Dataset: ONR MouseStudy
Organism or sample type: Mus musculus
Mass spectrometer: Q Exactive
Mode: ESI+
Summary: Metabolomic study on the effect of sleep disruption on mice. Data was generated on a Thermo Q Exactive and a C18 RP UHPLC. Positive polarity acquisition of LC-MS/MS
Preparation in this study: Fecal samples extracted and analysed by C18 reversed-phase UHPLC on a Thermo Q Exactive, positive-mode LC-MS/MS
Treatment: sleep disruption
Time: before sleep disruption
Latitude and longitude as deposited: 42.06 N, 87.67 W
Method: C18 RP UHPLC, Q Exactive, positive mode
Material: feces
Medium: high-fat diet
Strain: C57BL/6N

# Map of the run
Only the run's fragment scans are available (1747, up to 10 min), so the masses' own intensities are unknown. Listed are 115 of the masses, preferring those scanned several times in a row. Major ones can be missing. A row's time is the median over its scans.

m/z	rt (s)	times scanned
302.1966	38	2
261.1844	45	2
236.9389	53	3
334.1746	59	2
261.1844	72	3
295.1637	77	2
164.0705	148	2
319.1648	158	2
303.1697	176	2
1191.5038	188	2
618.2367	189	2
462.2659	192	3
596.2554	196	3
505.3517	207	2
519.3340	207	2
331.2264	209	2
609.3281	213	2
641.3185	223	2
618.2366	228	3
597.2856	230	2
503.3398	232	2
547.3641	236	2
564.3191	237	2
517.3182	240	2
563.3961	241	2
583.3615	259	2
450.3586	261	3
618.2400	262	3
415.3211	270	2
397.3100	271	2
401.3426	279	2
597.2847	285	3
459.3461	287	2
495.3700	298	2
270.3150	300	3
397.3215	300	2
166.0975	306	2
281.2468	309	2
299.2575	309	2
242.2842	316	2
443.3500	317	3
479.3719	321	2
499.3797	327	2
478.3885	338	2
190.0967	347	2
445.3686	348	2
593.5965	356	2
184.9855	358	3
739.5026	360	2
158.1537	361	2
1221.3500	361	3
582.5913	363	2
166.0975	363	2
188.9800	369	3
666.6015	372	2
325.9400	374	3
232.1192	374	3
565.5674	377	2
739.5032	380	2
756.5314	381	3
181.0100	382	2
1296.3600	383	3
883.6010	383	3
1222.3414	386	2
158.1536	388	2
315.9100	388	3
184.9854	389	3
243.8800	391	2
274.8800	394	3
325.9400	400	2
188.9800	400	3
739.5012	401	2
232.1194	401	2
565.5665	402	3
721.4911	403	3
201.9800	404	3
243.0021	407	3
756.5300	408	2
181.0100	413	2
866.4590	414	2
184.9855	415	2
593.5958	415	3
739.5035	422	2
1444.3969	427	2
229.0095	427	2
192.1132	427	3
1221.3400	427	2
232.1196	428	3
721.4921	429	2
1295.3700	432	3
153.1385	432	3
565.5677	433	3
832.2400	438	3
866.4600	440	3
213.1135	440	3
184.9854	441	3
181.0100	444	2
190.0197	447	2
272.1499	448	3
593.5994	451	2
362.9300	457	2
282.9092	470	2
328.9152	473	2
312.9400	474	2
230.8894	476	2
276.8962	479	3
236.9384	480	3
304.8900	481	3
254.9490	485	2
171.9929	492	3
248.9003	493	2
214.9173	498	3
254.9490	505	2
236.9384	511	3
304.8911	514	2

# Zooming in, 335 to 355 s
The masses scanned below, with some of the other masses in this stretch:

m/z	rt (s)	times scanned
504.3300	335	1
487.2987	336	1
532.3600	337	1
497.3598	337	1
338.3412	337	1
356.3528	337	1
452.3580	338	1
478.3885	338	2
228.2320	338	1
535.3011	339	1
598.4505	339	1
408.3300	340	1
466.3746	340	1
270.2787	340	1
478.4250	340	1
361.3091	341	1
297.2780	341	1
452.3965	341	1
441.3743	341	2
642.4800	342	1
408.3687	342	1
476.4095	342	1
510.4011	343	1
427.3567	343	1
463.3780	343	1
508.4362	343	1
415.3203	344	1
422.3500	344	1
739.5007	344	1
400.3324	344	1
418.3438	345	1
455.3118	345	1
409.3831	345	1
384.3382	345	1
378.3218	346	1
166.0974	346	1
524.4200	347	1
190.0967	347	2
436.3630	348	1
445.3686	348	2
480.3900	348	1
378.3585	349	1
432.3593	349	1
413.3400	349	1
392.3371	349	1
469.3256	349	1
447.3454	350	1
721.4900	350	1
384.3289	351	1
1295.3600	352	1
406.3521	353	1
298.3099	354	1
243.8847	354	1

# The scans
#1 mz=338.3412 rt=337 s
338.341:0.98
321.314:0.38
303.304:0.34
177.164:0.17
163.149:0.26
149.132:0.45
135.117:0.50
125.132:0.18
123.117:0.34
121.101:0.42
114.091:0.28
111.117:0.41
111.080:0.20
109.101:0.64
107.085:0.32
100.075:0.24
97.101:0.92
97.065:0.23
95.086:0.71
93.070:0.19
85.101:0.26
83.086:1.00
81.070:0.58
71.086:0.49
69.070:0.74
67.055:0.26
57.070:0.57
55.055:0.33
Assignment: The ion is C22H44NO+. Confidence 1.00. Class: Fatty Acyls.

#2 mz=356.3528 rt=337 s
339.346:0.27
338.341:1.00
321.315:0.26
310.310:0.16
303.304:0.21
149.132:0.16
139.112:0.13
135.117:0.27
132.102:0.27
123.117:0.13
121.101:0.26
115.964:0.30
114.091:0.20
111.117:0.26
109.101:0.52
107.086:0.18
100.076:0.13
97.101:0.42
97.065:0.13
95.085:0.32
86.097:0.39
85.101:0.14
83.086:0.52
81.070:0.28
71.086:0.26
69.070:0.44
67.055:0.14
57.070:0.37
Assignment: Likely formula C22H45NO2 ([M+H]+, ion C22H46NO2+). Confidence 0.92.
Ranked candidates for C22H45NO2 [M+H]+:
- 8% NC(=O)CCCCCCCCCCCCCCCCCCCCCO (in silico)
- 3% CCCCCCCCCCCCCC(O)CCCCCCCC(N)=O (in silico)
- 89% not listed

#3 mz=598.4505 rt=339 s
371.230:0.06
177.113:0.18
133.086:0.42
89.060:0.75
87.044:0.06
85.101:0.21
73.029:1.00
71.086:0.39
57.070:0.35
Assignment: Likely formula C30H60O10 ([M+NH4]+, ion C30H64NO10+). Confidence 0.98. Class: Carboxylic acids and derivatives.
Ranked candidates for C30H60O10 [M+NH4]+:
- 18% CCCCCCCCCCCCCOCCOCCOCCOCCOCCOCCOCCOCCOC=O (in silico)
- 4% CCCCCCCCCCCCCOCCOCCOCCOCCOCCOCCOCCOCCC(=O)O
- 78% not listed

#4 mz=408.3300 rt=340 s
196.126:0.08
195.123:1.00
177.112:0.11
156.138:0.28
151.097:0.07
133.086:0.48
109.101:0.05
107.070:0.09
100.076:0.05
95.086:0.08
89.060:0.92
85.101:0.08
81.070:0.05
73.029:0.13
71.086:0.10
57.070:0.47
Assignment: The ion is C21H46NO6+. Confidence 0.99. Class: Carboxylic acids and derivatives.

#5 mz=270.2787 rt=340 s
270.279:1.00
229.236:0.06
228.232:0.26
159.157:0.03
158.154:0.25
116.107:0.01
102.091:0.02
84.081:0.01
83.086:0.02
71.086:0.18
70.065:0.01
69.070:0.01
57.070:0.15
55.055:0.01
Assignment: Likely formula C17H35NO ([M+H]+, ion C17H36NO+). Confidence 0.98.

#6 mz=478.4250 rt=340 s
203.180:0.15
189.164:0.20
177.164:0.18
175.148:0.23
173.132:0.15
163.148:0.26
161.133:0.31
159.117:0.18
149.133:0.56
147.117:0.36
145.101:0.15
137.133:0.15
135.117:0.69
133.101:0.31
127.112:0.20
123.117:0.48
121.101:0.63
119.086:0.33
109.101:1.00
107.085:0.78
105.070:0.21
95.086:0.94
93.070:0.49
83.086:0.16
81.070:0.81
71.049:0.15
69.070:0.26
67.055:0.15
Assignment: Likely formula C30H52O3 ([M+NH4]+, ion C30H56NO3+). Confidence 0.97. Class: Prenol lipids.
Ranked candidates for C30H52O3 [M+NH4]+:
- 17% Protopanaxadiol, CC(C)=CCCC(C)(O)C1CCC2(C)C1C(O)CC1C3(C)CCC(O)C(C)(C)C3CCC12C
- 6% Cycloartane-3,24,25-triol, CC(CCC(O)C(C)(C)O)C1CCC2(C)C3CCC4C(C)(C)C(O)CCC45CC35CCC12C
- 4% CC(=CCCC=C(C)CCC1C2(C)CCC(O2)C1(C)C)CCC=C(C)CCC(O)C(C)(C)O
- 4% Panaxadiol, CC1(C)CCCC(C)(C2CCC3(C)C2C(O)CC2C4(C)CCC(O)C(C)(C)C4CCC23C)O1
- 69% not listed

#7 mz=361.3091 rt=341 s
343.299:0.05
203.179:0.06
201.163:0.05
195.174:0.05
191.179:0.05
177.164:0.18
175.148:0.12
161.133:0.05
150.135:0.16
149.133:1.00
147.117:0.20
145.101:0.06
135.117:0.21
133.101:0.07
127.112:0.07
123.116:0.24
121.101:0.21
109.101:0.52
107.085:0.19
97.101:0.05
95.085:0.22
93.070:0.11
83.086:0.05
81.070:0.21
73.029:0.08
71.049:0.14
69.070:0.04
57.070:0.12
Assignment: The ion is C24H41O2+. Confidence 0.99.

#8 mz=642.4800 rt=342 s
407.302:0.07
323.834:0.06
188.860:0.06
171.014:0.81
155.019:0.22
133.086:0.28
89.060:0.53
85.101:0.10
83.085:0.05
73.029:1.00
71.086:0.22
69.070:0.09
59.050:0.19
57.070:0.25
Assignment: Likely formula C32H64O11 ([M+NH4]+, ion C32H68NO11+). Confidence 0.92.
Ranked candidates for C32H64O11 [M+NH4]+:
- 5% CCCCCCCCCCCCCOCCOCCOCCOCCOCCOCCOCCOCCOCCOC=O (in silico)
- 4% CCCCCCCCCCCCCC(=O)OCCOCCOCCOCCOCCOCCOCCOCCOCCO
- 4% CCCCCCCCCCCCOCCOCCOCCOCCOCCOCCOCCOCCOCCOC(C)=O
- 87% not listed

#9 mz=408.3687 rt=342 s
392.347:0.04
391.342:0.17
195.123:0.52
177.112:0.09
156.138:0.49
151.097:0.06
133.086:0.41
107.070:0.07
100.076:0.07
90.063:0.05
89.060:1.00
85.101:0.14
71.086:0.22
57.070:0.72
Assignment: The ion is C22H50NO5+. Confidence 0.99. Class: Organooxygen compounds.

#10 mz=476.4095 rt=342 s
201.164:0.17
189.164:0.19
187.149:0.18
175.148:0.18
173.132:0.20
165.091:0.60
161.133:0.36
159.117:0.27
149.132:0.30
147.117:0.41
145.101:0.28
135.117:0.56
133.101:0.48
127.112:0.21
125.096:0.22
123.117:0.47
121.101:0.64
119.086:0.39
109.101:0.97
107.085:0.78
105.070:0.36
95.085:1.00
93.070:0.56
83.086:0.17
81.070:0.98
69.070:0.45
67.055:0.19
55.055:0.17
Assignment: Likely formula C30H50O3 ([M+NH4]+, ion C30H54NO3+). Confidence 0.95. Class: Prenol lipids.

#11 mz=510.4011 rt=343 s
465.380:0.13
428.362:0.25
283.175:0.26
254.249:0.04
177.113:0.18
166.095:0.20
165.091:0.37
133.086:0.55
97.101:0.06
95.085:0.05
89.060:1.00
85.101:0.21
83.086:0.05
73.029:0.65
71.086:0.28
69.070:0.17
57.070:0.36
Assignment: Likely formula C26H52O8 ([M+NH4]+, ion C26H56NO8+). Confidence 0.94. Class: Carboxylic acids and derivatives.
Ranked candidates for C26H52O8 [M+NH4]+:
- 5% CCCCCCCCCCCCCOCCOCCOCCOCCOCCOCCOC=O (in silico)
- 5% CCCCCCCCCCCCCC(=O)OCCOCCOCCOCCOCCOCCO
- 90% not listed

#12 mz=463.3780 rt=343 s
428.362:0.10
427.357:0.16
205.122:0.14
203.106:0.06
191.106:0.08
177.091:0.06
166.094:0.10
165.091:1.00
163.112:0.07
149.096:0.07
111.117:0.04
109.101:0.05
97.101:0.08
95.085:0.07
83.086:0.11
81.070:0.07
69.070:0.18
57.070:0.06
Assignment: [M+H]+ of C29H50O4; a weak lead is Cc1c(C)c2c(c(C)c1O)CCC(C)(CCCC(C)CCCC(C)(O)CCCC(C)(C)O)O2 or something close to it. Confidence 0.51. Class: Prenol lipids.
Ranked candidates for C29H50O4 [M+H]+:
- 15% Cc1c(C)c2c(c(C)c1O)CCC(C)(CCCC(C)CCCC(C)(O)CCCC(C)(C)O)O2
- 5% Cc1c(C)c2c(c(C)c1O)CCC(C)(CCCC(C)CC(O)CC(C)CCCC(C)(C)O)O2
- 80% not listed

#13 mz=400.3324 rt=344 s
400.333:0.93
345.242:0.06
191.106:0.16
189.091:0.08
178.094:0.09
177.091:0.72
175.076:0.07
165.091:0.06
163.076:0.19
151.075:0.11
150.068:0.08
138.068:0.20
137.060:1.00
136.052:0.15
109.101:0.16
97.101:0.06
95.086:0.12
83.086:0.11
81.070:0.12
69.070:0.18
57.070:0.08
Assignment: Level 4: C27H44O2+.

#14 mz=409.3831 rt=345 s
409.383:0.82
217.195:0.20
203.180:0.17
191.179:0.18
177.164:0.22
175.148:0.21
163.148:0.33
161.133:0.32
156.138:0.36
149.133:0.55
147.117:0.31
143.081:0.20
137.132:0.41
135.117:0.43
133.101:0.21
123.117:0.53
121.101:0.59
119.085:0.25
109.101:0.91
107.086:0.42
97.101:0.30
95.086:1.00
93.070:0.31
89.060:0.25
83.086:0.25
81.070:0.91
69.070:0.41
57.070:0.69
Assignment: The ion is C30H49+. Confidence 1.00.

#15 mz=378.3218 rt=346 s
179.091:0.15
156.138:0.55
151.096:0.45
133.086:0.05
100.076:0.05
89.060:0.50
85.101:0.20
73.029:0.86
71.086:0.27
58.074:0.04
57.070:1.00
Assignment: The ion is C20H44NO5+. Confidence 0.99.

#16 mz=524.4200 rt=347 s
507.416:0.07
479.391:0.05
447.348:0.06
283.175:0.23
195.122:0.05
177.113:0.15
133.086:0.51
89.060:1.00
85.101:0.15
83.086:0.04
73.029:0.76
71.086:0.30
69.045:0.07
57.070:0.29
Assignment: Likely formula C27H54O8 ([M+NH4]+, ion C27H58NO8+). Confidence 0.95. Class: Carboxylic acids and derivatives.
Ranked candidates for C27H54O8 [M+NH4]+:
- 14% CCCCCCCCCCCCCCOCCOCCOCCOCCOCCOCCOC=O (in silico)
- 86% not listed

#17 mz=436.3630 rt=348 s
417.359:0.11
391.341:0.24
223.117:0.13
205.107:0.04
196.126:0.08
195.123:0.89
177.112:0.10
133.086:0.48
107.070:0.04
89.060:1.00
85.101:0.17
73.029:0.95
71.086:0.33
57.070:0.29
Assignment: Likely formula C23H46O6 ([M+NH4]+, ion C23H50NO6+). Confidence 0.90. Class: Carboxylic acids and derivatives.
Ranked candidates for C23H46O6 [M+NH4]+:
- 21% CCCCCCCCCCCCCCOCCOCCOCCOCCOC=O (in silico)
- 79% not listed

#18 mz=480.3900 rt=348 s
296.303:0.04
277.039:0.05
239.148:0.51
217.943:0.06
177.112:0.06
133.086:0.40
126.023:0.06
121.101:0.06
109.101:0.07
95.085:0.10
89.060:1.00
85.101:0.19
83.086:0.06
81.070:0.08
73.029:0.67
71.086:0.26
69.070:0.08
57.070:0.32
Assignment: Likely formula C25H50O7 ([M+NH4]+, ion C25H54NO7+). Confidence 0.92. Class: Carboxylic acids and derivatives.
Ranked candidates for C25H50O7 [M+NH4]+:
- 11% CCCCCCCCCCCCCCOCCOCCOCCOCCOCCOC=O (in silico)
- 5% CCCCCCCCCCCCCOCCOCCOCCOCCOCCOC(C)=O
- 84% not listed

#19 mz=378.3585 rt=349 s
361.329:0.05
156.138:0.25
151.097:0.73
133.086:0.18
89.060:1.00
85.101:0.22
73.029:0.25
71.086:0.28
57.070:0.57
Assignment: The ion is C21H48NO4+. Confidence 0.99. Class: Organooxygen compounds.

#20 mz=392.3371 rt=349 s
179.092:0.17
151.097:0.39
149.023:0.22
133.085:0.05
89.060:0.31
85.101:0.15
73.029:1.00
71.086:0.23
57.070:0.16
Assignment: Likely formula C21H42O5 ([M+NH4]+, ion C21H46NO5+). Confidence 0.78.
Ranked candidates for C21H42O5 [M+NH4]+:
- 19% CCCCCCCCCCCCCCOCCOCCOCCOC=O (in silico)
- 81% not listed

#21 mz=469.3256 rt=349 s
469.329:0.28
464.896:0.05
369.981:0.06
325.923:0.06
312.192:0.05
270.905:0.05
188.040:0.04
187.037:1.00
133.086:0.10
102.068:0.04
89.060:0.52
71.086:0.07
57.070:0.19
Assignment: By mass alone: 89.060 C4H9O2+, 71.086 C5H11+, 57.070 C4H9+. Commonly read as 89.060 (polyethylene glycol unit), though other structures fit.

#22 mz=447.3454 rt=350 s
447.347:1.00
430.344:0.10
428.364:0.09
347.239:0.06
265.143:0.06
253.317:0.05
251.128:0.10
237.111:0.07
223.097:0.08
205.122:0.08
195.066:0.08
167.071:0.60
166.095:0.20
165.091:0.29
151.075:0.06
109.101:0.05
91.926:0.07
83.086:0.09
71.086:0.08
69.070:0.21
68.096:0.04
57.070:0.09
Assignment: Tentative composition C28H47O4+. A better scan would help confirm this. Confidence 0.88.

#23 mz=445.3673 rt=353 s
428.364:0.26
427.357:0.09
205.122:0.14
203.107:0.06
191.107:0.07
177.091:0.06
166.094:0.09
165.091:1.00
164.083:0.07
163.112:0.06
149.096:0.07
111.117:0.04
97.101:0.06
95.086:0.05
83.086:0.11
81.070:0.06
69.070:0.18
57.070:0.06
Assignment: Appears at about the same time as scan 12, and together they fit one molecule, C29H50O4, as [M+H]+ there and [M+H-H2O]+ here. That would make the ion C29H49O3+.

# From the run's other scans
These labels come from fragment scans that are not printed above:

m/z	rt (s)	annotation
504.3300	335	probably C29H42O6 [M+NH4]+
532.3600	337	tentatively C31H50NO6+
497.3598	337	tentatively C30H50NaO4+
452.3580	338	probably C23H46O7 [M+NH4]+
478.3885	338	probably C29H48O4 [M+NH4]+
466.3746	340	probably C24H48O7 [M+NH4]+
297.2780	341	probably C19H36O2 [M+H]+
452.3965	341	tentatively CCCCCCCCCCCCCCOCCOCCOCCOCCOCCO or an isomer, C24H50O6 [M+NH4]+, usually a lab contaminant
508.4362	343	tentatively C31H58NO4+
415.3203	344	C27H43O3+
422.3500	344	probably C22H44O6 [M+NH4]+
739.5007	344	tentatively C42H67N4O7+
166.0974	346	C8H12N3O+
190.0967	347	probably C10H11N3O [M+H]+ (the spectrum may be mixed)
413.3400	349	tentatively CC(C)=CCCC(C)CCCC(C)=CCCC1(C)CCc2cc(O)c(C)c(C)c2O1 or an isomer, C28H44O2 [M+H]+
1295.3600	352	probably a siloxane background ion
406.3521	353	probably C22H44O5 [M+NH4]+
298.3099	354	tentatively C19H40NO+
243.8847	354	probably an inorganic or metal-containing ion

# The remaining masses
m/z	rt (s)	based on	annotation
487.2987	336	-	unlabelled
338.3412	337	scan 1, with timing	probably [M+H-H2O]+ of the molecule that gives 356.3528 (C22H45NO2)
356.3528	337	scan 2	probably C22H45NO2 [M+H]+
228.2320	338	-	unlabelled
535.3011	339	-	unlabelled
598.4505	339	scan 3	probably C30H60O10 [M+NH4]+
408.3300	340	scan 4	C21H46NO6+
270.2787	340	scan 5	probably C17H35NO [M+H]+
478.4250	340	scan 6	probably C30H52O3 [M+NH4]+
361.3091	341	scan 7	C24H41O2+
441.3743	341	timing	probably [M+H-H2O]+ of the molecule that gives 476.4095 (C30H50O3)
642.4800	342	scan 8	probably C32H64O11 [M+NH4]+
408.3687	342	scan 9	C22H50NO5+, in a PEG-type series, so probably a contaminant
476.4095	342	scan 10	probably C30H50O3 [M+NH4]+
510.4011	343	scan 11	probably C26H52O8 [M+NH4]+
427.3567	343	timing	probably [M+H-2H2O]+ of the molecule that gives 463.3780 (C29H50O4)
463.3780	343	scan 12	tentatively Cc1c(C)c2c(c(C)c1O)CCC(C)(CCCC(C)CCCC(C)(O)CCCC(C)(C)O)O2 or an isomer, C29H50O4 [M+H]+
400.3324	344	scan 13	C27H44O2+
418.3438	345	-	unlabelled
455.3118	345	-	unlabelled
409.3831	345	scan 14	C30H49+
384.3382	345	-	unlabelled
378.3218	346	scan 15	C20H44NO5+
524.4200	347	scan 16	probably C27H54O8 [M+NH4]+
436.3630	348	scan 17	probably C23H46O6 [M+NH4]+
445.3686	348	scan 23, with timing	probably [M+H-H2O]+ of the molecule that gives 463.3780 (C29H50O4)
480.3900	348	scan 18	probably C25H50O7 [M+NH4]+
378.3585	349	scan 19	C21H48NO4+
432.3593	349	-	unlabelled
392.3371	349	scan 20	probably C21H42O5 [M+NH4]+
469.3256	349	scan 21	unlabelled
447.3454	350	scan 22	tentatively C28H47O4+
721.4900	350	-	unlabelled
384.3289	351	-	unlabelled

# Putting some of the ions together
- At 337 s, 2 masses probably come from one molecule, C22H45NO2: 356.3528 [M+H]+ and 338.3412 [M+H-H2O]+.
- At 342 s, 2 masses probably come from one molecule, C30H50O3: 476.4095 [M+NH4]+ and 441.3743 [M+H-H2O]+.
- At 343 s, 3 masses probably come from one molecule, tentatively Cc1c(C)c2c(c(C)c1O)CCC(C)(CCCC(C)CCCC(C)(O)CCCC(C)(C)O)O2 or an isomer (C29H50O4): 463.3780 [M+H]+, 445.3686 [M+H-H2O]+ and 427.3567 [M+H-2H2O]+.